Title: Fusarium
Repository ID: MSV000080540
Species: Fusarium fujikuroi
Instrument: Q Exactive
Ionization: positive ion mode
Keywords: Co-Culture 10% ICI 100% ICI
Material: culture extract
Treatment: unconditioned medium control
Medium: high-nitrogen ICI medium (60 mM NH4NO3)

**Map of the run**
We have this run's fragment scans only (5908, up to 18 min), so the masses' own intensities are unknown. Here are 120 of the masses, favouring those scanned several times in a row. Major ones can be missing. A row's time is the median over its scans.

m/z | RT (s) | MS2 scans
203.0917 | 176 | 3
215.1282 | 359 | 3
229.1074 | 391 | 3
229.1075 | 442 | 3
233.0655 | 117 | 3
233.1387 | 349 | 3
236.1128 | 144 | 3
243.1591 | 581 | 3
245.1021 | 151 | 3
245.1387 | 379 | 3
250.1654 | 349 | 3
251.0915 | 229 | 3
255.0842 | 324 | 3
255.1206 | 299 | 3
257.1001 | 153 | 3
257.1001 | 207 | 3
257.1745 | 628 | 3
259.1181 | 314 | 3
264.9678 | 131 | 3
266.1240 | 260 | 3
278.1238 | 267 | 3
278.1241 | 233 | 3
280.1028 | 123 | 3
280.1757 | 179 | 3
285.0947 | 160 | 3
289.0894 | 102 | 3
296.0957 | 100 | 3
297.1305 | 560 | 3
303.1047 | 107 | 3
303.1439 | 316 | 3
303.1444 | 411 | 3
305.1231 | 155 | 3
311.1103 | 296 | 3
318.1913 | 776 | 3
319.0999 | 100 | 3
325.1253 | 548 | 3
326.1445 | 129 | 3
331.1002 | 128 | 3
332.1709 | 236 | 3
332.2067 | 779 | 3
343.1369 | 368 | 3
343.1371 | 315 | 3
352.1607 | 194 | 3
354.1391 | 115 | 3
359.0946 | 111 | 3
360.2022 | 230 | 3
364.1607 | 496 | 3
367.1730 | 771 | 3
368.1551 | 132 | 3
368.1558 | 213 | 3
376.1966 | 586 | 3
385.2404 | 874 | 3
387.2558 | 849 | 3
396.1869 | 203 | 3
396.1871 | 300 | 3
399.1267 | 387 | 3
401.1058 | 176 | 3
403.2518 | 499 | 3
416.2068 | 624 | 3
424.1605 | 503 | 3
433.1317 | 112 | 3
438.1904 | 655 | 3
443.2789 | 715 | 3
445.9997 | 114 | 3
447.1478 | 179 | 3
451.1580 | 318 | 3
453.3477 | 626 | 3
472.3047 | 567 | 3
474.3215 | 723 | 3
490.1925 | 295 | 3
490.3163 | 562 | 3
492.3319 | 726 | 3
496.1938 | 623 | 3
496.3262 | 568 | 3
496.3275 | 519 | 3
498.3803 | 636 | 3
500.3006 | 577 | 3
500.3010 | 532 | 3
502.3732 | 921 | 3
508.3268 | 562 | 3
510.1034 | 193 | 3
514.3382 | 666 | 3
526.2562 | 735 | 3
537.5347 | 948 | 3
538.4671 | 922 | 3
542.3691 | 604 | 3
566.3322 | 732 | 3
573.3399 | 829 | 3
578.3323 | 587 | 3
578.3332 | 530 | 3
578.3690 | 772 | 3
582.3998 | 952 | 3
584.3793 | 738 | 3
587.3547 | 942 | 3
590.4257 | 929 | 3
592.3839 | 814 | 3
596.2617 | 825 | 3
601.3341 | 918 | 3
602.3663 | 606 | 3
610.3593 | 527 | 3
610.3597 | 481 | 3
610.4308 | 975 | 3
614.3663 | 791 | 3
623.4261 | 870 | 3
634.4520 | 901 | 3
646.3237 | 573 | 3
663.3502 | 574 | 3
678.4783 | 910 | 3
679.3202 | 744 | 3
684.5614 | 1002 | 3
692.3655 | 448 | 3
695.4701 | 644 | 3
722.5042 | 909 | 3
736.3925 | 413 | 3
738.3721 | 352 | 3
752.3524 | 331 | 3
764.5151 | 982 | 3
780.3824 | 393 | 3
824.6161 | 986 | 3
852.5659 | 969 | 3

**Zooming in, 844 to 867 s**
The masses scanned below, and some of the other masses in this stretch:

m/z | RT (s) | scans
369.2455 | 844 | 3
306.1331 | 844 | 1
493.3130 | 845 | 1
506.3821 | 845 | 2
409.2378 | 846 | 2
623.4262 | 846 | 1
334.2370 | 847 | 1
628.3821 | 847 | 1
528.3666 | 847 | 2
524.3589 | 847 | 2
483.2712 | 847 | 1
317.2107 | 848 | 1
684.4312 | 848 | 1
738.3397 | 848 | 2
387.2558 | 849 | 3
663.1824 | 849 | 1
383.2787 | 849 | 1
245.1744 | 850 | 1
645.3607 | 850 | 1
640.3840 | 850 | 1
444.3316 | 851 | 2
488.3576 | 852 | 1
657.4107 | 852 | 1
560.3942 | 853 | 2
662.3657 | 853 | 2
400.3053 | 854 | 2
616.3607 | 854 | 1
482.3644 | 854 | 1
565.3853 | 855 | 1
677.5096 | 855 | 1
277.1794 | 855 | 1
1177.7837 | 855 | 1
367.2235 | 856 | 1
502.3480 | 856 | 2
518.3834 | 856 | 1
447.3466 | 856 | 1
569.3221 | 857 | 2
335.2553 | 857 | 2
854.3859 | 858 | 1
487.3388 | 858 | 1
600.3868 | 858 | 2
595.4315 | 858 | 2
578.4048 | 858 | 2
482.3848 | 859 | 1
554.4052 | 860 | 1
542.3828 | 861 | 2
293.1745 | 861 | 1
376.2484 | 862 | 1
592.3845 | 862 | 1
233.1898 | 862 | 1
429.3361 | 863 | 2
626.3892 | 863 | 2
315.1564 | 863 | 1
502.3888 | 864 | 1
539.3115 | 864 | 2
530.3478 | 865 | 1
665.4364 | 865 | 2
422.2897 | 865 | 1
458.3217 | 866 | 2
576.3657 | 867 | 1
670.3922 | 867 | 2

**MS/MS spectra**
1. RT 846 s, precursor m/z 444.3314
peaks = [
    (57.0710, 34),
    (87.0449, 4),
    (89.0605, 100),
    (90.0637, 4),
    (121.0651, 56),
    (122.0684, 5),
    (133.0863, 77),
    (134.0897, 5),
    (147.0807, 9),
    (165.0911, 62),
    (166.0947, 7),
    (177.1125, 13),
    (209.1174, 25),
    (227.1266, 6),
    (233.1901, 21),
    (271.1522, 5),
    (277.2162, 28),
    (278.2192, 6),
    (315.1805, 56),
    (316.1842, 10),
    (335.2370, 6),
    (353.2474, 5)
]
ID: Likely CC(C)(C)CC(C)(C)c1ccc(OCCOCCOCCOCCOCCO)cc1 (C24H42O6, [M+NH4]+). Likely class: Benzene and substituted derivatives.
Peaks: 57.0710 = C4H9+ (*C(C)(C)C); 87.0449 = C4H7O2+; 121.0651 = C8H9O+; 147.0807 = C10H11O+; 165.0911 = C10H13O2+; 209.1174 = C12H17O3+; 233.1901 = C16H25O+ (*CCOc1ccc(C(C)(C)CC(C)(C)C)cc1); 315.1805 = C16H27O6+ (*c1ccc(OCCOCCOCCOCCOCCO)cc1)
Possible structures for C24H42O6 [M+NH4]+ (probability): CC(C)(C)CC(C)(C)c1ccc(OCCOCCOCCOCCOCCO)cc1: 0.76; not listed: 0.24

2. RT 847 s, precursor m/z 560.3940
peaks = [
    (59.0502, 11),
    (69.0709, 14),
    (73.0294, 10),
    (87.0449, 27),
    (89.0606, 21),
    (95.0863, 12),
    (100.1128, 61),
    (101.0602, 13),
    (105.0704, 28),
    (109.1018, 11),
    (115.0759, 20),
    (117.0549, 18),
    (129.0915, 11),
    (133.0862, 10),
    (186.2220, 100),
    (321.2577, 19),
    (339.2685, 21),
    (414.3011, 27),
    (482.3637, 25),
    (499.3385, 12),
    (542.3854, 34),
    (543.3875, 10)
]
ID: Tentative composition C33H54NO6+.
Peaks: 59.0502 = C3H7O+; 69.0709 = C5H9+; 73.0294 = C3H5O2+; 87.0449 = C4H7O2+; 95.0863 = C7H11+; 100.1128 = C6H14N+; 101.0602 = C5H9O2+; 105.0704 = C8H9+; 109.1018 = C8H13+; 115.0759 = C6H11O2+; 117.0549 = C5H9O3+; 129.0915 = C7H13O2+; 186.2220 = C12H28N+; 321.2577 = C24H33+; 339.2685 = C24H35O+; 414.3011 = C26H40NO3+; 482.3637 = C31H48NO3+ (loss of C2H6O3); 542.3854 = C33H52NO5+ (loss of H2O)

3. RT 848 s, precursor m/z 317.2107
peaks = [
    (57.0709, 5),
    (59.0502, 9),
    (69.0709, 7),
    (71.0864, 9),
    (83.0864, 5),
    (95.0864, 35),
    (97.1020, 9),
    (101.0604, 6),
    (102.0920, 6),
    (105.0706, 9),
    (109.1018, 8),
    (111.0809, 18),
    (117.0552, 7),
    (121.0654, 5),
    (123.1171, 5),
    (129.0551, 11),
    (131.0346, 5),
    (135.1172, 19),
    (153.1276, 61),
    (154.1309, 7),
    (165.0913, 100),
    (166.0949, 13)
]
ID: Ion formula C20H29O3+; adduct and structure open.
Peaks: 57.0709 = C4H9+; 59.0502 = C3H7O+; 69.0709 = C5H9+; 71.0864 = C5H11+; 83.0864 = C6H11+; 95.0864 = C7H11+; 97.1020 = C7H13+; 101.0604 = C5H9O2+; 105.0706 = C8H9+; 109.1018 = C8H13+; 111.0809 = C7H11O+; 117.0552 = C5H9O3+; 121.0654 = C8H9O+; 123.1171 = C9H15+; 129.0551 = C6H9O3+; 135.1172 = C10H15+; 153.1276 = C10H17O+; 165.0913 = C10H13O2+

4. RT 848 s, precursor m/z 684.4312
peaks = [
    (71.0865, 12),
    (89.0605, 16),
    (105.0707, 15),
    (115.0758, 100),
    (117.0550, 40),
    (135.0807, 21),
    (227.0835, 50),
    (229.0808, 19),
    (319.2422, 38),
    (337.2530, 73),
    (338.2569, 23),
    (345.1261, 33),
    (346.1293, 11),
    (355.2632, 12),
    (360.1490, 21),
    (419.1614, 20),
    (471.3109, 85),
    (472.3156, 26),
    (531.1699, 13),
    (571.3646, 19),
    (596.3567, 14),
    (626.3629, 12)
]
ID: Tentative composition C36H62NO11+.
Peaks: 71.0865 = C5H11+; 89.0605 = C4H9O2+; 105.0707 = C8H9+; 115.0758 = C6H11O2+; 117.0550 = C5H9O3+; 135.0807 = C9H11O+; 319.2422 = C24H31+; 337.2530 = C24H33O+; 355.2632 = C24H35O2+; 571.3646 = C34H51O7+; 596.3567 = C32H52O10+•

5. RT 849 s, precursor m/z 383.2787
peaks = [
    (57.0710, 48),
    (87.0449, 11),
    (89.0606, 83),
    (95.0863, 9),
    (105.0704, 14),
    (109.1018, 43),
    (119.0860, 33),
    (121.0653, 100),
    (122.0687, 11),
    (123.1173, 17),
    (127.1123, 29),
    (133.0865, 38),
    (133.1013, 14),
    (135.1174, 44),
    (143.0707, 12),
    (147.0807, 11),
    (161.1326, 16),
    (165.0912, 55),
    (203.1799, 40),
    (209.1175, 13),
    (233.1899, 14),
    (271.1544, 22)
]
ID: C22H39O5+; most likely C22H38O5 as [M+H]+. No structure assigned.
Peaks: 57.0710 = C4H9+; 87.0449 = C4H7O2+; 95.0863 = C7H11+; 105.0704 = C8H9+; 109.1018 = C8H13+; 119.0860 = C9H11+; 121.0653 = C8H9O+; 123.1173 = C9H15+; 127.1123 = C8H15O+; 133.1013 = C10H13+; 135.1174 = C10H15+; 147.0807 = C10H11O+; 161.1326 = C12H17+; 165.0912 = C10H13O2+; 203.1799 = C15H23+; 209.1175 = C12H17O3+; 233.1899 = C16H25O+; 271.1544 = C14H23O5+

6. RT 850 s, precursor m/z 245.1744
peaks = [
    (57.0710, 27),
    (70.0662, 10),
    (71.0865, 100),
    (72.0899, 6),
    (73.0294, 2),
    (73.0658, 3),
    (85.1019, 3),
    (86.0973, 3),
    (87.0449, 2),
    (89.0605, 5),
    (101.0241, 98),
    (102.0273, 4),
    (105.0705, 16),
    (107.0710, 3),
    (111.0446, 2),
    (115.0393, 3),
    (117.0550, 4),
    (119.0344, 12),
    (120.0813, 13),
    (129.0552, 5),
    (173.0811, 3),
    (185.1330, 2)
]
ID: By mass alone: 120.0813 C8H10N+, 101.0241 C4H5O3+, 89.0605 C4H9O2+, 71.0865 C5H11+, 70.0662 C4H8N+, 57.0710 C4H9+. Formula: undetermined. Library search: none.

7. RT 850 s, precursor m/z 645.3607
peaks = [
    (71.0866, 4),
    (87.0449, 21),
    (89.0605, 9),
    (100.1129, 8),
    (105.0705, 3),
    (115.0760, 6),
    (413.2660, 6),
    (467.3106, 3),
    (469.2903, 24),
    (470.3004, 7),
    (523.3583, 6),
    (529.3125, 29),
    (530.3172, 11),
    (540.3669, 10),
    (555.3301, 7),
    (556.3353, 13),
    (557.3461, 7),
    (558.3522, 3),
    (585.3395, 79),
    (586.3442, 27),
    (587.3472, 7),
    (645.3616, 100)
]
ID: By mass alone: 115.0760 C6H11O2+, 100.1129 C6H14N+, 89.0605 C4H9O2+, 87.0449 C4H7O2+. Formula: undetermined. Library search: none.

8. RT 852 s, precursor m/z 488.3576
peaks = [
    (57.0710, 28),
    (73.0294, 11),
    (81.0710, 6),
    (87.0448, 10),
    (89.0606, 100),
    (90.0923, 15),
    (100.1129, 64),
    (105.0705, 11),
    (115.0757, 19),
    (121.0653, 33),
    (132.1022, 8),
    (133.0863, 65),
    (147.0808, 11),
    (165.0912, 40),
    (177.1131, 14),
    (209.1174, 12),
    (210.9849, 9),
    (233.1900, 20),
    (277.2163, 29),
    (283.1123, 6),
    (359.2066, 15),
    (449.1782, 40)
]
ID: Ion formula C26H50NO7+; adduct and structure open. Likely class: Benzene and substituted derivatives.
Peaks: 57.0710 = C4H9+; 73.0294 = C3H5O2+; 81.0710 = C6H9+; 87.0448 = C4H7O2+; 105.0705 = C8H9+; 115.0757 = C6H11O2+; 121.0653 = C8H9O+; 147.0808 = C10H11O+; 165.0912 = C10H13O2+; 209.1174 = C12H17O3+; 233.1900 = C16H25O+; 359.2066 = C18H31O7+

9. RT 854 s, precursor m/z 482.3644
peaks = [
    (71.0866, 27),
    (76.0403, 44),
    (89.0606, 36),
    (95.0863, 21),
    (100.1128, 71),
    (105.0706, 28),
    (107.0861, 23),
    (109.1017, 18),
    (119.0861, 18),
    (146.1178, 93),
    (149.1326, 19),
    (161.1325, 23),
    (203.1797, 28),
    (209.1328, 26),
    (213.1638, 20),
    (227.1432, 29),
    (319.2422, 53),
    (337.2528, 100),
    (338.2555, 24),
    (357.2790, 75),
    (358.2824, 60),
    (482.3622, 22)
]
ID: By mass alone: 161.1325 C12H17+, 149.1326 C11H17+, 119.0861 C9H11+, 109.1017 C8H13+, 107.0861 C8H11+, 105.0706 C8H9+, 100.1128 C6H14N+, 95.0863 C7H11+, 89.0606 C4H9O2+, 76.0403 C2H6NO2+, 71.0866 C5H11+. Possible markers: 89.0606 (polyethylene glycol unit). Formula: undetermined. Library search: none.

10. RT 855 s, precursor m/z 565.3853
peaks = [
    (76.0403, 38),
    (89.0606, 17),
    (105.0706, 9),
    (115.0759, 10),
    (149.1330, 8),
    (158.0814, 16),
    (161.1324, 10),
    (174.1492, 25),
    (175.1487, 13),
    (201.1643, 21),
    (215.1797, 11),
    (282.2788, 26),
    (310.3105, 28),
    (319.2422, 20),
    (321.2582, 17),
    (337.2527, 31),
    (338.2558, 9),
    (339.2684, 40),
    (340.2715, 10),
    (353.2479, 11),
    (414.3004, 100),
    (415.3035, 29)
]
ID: By mass alone: 161.1324 C12H17+, 149.1330 C11H17+, 115.0759 C6H11O2+, 105.0706 C8H9+, 89.0606 C4H9O2+, 76.0403 C2H6NO2+. Possible markers: 89.0606 (polyethylene glycol unit). Formula: undetermined. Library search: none.

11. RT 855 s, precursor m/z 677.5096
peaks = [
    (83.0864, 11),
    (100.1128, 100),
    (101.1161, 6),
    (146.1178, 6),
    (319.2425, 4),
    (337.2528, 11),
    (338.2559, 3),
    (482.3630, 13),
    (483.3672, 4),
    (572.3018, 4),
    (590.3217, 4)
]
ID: By mass alone: 100.1128 C6H14N+, 83.0864 C6H11+. Ranked ion formulas (unconfirmed): C39H69N2O7+ 0.22. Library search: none.

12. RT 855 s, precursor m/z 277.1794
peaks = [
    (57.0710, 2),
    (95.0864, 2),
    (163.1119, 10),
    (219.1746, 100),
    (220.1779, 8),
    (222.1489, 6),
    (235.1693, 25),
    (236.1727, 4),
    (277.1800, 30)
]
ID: Ion formula C17H25O3+; adduct and structure open.
Peaks: 163.1119 = C11H15O+; 219.1746 = C15H23O+ (loss of C2H2O2); 235.1693 = C15H23O2+ (loss of C2H2O); 277.1800 = C17H25O3+ (precursor)

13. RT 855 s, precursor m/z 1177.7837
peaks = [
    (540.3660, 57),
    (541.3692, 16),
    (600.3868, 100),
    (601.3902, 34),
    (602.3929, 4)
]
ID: Ion formula C66H110N2NaO14+; adduct and structure open. Another ion of the same compound would help confirm this. Much of the strong signal is not assigned to this ion.

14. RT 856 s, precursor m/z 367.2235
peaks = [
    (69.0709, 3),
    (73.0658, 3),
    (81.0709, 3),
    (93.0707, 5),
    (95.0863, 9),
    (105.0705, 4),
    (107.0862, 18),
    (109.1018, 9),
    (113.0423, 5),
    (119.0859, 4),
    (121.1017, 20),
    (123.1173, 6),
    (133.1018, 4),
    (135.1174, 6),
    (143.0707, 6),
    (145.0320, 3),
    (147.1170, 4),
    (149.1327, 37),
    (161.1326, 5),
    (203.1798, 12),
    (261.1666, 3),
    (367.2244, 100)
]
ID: Tentative composition C22H32NaO3+.
Peaks: 69.0709 = C5H9+; 73.0658 = C4H9O+; 81.0709 = C6H9+; 93.0707 = C7H9+; 95.0863 = C7H11+; 105.0705 = C8H9+; 107.0862 = C8H11+; 109.1018 = C8H13+; 119.0859 = C9H11+; 121.1017 = C9H13+; 123.1173 = C9H15+; 133.1018 = C10H13+; 135.1174 = C10H15+; 147.1170 = C11H15+; 149.1327 = C11H17+; 161.1326 = C12H17+; 203.1798 = C15H23+; 367.2244 = C22H32NaO3+ (precursor)

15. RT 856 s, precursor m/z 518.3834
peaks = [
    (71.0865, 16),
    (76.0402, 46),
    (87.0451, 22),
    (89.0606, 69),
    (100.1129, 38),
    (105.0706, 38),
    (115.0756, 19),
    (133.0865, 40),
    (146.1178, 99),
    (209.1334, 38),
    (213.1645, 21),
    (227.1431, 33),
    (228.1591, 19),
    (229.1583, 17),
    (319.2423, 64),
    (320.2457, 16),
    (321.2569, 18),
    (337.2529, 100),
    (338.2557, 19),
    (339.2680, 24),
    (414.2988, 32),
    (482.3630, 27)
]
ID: Losses from the precursor: 2 H2O to 482.3630. By mass alone: 105.0706 C8H9+, 100.1129 C6H14N+, 89.0606 C4H9O2+, 87.0451 C4H7O2+, 76.0402 C2H6NO2+, 71.0865 C5H11+. Possible markers: 89.0606 (polyethylene glycol unit). Formula: undetermined. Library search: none. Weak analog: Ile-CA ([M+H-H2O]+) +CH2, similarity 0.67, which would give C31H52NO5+.

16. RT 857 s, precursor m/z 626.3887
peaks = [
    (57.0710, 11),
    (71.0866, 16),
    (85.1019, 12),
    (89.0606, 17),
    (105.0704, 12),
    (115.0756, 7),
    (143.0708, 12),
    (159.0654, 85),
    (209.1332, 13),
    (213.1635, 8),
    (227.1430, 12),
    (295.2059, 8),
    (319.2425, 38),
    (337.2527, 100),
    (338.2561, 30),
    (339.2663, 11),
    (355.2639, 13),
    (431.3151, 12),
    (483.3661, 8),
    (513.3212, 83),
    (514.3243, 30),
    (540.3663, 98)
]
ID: Tentative composition C33H56NO10+.
Peaks: 57.0710 = C4H9+; 71.0866 = C5H11+; 85.1019 = C6H13+; 89.0606 = C4H9O2+; 105.0704 = C8H9+; 115.0756 = C6H11O2+; 159.0654 = C7H11O4+; 209.1332 = C16H17+; 213.1635 = C16H21+; 227.1430 = C16H19O+; 295.2059 = C21H27O+; 319.2425 = C24H31+; 337.2527 = C24H33O+; 355.2639 = C24H35O2+; 431.3151 = C27H43O4+; 513.3212 = C31H45O6+; 540.3663 = C30H52O8+•

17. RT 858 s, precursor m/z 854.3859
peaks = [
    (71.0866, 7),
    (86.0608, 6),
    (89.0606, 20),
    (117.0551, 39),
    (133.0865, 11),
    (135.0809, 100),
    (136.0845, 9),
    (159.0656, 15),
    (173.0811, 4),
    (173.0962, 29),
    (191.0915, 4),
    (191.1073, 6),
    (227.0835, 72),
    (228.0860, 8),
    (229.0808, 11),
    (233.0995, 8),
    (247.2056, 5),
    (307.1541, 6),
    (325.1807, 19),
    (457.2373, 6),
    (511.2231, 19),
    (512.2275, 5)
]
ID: By mass alone: 117.0551 C5H9O3+, 89.0606 C4H9O2+, 86.0608 C4H8NO+, 71.0866 C5H11+. Possible markers: 89.0606 (polyethylene glycol unit). Formula: undetermined. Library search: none.

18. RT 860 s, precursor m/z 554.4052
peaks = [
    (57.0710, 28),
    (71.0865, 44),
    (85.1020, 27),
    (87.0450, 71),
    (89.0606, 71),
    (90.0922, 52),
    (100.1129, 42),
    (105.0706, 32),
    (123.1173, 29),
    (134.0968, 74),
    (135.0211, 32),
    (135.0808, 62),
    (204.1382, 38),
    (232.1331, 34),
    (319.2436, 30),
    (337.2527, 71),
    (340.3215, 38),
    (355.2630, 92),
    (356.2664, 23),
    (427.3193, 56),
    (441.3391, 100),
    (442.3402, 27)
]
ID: Tentative composition C31H56NO7+.
Peaks: 57.0710 = C4H9+; 71.0865 = C5H11+; 85.1020 = C6H13+; 87.0450 = C4H7O2+; 105.0706 = C8H9+; 123.1173 = C9H15+; 135.0808 = C9H11O+; 204.1382 = C13H18NO+; 232.1331 = C14H18NO2+; 340.3215 = C21H42NO2+; 441.3391 = C29H45O3+

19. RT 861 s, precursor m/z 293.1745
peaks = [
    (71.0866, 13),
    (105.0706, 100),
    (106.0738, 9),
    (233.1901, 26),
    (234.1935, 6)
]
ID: C17H25O4+; most likely C17H24O4 as [M+H]+. No structure assigned.
Peaks: 71.0866 = C5H11+; 105.0706 = C8H9+

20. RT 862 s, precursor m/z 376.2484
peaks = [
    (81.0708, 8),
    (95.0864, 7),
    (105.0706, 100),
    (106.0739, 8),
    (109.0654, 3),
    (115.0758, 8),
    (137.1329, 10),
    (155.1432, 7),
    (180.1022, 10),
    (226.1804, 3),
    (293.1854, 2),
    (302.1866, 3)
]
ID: Tentative composition C22H34NO4+.
Peaks: 81.0708 = C6H9+; 95.0864 = C7H11+; 105.0706 = C8H9+; 115.0758 = C6H11O2+; 137.1329 = C10H17+; 155.1432 = C10H19O+; 180.1022 = C10H14NO2+

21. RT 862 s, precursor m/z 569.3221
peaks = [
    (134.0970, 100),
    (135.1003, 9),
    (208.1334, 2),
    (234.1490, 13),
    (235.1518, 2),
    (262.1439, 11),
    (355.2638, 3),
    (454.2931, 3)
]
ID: C32H45N2O7+; most likely C32H44N2O7 as [M+H]+. No structure assigned. Another ion of the same compound would help confirm this.
Peaks: 134.0970 = C9H12N+; 234.1490 = C14H20NO2+; 262.1439 = C15H20NO3+

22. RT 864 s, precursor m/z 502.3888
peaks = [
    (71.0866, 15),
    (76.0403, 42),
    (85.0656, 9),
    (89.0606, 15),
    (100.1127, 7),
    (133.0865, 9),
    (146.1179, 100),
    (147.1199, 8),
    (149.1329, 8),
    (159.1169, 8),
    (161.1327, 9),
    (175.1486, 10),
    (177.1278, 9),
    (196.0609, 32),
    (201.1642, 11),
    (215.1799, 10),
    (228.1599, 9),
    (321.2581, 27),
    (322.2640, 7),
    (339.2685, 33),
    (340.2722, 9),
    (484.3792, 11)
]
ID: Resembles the [M+H-H2O]+ spectrum of Leucine conjugated chenodeoxycholic acid (CC(C)CC(NC(=O)CCC(C)C1CCC2C3C(O)CC4CC(O)CCC4(C)C3CCC12C)C(=O)O, m/z 488.3734); the precursor differs by +CH2. That gives C31H52NO4+. Treat the relationship as a lead only.
Peaks: 85.0656 = C5H9O+; 100.1127 = C6H14N+; 146.1179 = C7H16NO2+; 149.1329 = C11H17+; 159.1169 = C12H15+; 161.1327 = C12H17+; 175.1486 = C13H19+; 177.1278 = C12H17O+; 201.1642 = C15H21+; 215.1799 = C16H23+; 228.1599 = C12H22NO3+; 339.2685 = C24H35O+; 484.3792 = C31H50NO3+ (loss of H2O)

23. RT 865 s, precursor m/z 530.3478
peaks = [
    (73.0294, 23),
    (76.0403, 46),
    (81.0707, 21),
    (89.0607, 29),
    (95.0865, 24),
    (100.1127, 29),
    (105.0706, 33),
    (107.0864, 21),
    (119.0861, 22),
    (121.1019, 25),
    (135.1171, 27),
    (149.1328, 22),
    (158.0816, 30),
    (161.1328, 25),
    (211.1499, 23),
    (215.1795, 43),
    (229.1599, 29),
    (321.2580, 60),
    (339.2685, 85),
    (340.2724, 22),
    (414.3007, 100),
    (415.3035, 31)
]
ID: Tentative composition C31H48NO6+.
Peaks: 73.0294 = C3H5O2+; 76.0403 = C2H6NO2+; 81.0707 = C6H9+; 95.0865 = C7H11+; 100.1127 = C6H14N+; 105.0706 = C8H9+; 107.0864 = C8H11+; 119.0861 = C9H11+; 121.1019 = C9H13+; 135.1171 = C10H15+; 149.1328 = C11H17+; 158.0816 = C7H12NO3+; 161.1328 = C12H17+; 211.1499 = C16H19+; 215.1795 = C16H23+; 229.1599 = C16H21O+; 321.2580 = C24H33+; 339.2685 = C24H35O+; 414.3007 = C26H40NO3+

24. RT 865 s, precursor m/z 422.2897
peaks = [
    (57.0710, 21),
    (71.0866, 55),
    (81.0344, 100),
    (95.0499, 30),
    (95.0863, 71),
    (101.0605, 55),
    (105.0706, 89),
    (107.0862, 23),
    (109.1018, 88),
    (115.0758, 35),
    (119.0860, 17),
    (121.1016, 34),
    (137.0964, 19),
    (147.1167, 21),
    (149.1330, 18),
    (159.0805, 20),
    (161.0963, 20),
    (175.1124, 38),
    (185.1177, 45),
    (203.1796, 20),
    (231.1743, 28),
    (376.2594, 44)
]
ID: C24H40NO5+; most likely C24H36O5 as [M+NH4]+. No structure assigned.
Peaks: 57.0710 = C4H9+; 71.0866 = C5H11+; 81.0344 = C5H5O+; 95.0499 = C6H7O+; 95.0863 = C7H11+; 101.0605 = C5H9O2+; 105.0706 = C8H9+; 107.0862 = C8H11+; 109.1018 = C8H13+; 115.0758 = C6H11O2+; 119.0860 = C9H11+; 121.1016 = C9H13+; 137.0964 = C9H13O+; 147.1167 = C11H15+; 149.1330 = C11H17+; 159.0805 = C11H11O+; 161.0963 = C11H13O+; 175.1124 = C12H15O+; 185.1177 = C10H17O3+; 203.1796 = C15H23+; 231.1743 = C16H23O+

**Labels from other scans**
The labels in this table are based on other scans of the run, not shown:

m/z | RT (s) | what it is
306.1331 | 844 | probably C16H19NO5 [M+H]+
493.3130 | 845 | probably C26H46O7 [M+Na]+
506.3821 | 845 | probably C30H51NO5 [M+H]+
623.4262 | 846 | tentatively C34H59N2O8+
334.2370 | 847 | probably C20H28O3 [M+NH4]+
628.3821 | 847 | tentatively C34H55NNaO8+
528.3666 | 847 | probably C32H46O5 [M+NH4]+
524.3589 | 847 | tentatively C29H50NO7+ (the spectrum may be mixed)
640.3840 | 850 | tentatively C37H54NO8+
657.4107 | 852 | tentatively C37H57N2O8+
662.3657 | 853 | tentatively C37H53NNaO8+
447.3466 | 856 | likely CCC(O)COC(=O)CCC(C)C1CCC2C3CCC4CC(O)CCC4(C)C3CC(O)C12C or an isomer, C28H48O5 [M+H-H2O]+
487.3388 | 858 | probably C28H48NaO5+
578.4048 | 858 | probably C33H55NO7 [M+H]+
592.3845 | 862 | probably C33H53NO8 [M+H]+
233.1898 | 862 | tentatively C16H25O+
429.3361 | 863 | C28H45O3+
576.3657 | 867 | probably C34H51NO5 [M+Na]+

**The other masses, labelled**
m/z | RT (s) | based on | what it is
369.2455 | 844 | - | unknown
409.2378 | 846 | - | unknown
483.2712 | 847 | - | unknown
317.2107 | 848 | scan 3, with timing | probably [M+H]+ of the molecule that gives 334.2370 (C20H28O3)
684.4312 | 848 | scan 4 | tentatively C36H62NO11+
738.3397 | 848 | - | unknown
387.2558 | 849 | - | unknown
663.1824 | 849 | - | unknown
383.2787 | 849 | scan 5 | probably C22H38O5 [M+H]+
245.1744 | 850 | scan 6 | unknown
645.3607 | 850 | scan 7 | unknown
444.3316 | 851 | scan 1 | likely CC(C)(C)CC(C)(C)c1ccc(OCCOCCOCCOCCOCCO)cc1, C24H42O6 [M+NH4]+, usually a lab contaminant
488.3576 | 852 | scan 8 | C26H50NO7+, in a PEG-type series, so probably a contaminant
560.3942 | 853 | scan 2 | tentatively C33H54NO6+
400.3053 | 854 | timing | probably [M+NH4]+ of the molecule that gives 383.2787 (C22H38O5)
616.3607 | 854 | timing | probably [M+K]+ of the molecule that gives 578.4048 (C33H55NO7)
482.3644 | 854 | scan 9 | unknown
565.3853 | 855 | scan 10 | unknown
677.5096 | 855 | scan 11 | unknown
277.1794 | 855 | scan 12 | C17H25O3+
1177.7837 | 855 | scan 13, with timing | probably [2M+Na]+ of the molecule that gives 578.4048 (C33H55NO7)
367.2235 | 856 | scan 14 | tentatively C22H32NaO3+
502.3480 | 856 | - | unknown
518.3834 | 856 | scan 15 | unknown
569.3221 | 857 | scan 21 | probably C32H44N2O7 [M+H]+
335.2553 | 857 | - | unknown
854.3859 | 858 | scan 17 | unknown
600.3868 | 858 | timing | probably [M+Na]+ of the molecule that gives 578.4048 (C33H55NO7)
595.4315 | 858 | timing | probably [M+NH4]+ of the molecule that gives 578.4048 (C33H55NO7)
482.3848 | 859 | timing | probably [M+NH4]+ of the molecule that gives 447.3466 (C28H48O5)
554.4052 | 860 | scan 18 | tentatively C31H56NO7+
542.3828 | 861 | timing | probably [M+H-2H2O]+ of the molecule that gives 578.4048 (C33H55NO7)
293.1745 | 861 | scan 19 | probably C17H24O4 [M+H]+
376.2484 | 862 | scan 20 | tentatively C22H34NO4+
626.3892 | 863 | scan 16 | tentatively C33H56NO10+
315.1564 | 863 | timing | probably [M+Na]+ of the molecule that gives 293.1745 (C17H24O4)
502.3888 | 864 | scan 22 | C31H52NO4+
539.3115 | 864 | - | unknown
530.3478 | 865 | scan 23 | tentatively C31H48NO6+
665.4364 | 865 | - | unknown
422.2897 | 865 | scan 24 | probably C24H36O5 [M+NH4]+
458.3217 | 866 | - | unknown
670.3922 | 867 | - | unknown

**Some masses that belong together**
- At 847 s, 2 masses probably come from one molecule, C20H28O3: 334.2370 [M+NH4]+ and 317.2107 [M+H]+.
- At 849 s, 2 masses probably come from one molecule, C22H38O5: 383.2787 [M+H]+ and 400.3053 [M+NH4]+.
- At 856 s, 2 masses probably come from one molecule, likely CCC(O)COC(=O)CCC(C)C1CCC2C3CCC4CC(O)CCC4(C)C3CC(O)C12C or an isomer (C28H48O5): 447.3466 [M+H-H2O]+ and 482.3848 [M+NH4]+.
- At 858 s, 6 masses probably come from one molecule, C33H55NO7: 578.4048 [M+H]+, 600.3868 [M+Na]+, 595.4315 [M+NH4]+, 616.3607 [M+K]+, 542.3828 [M+H-2H2O]+ and 1177.7837 [2M+Na]+.
- At 861 s, 2 masses probably come from one molecule, C17H24O4: 293.1745 [M+H]+ and 315.1564 [M+Na]+.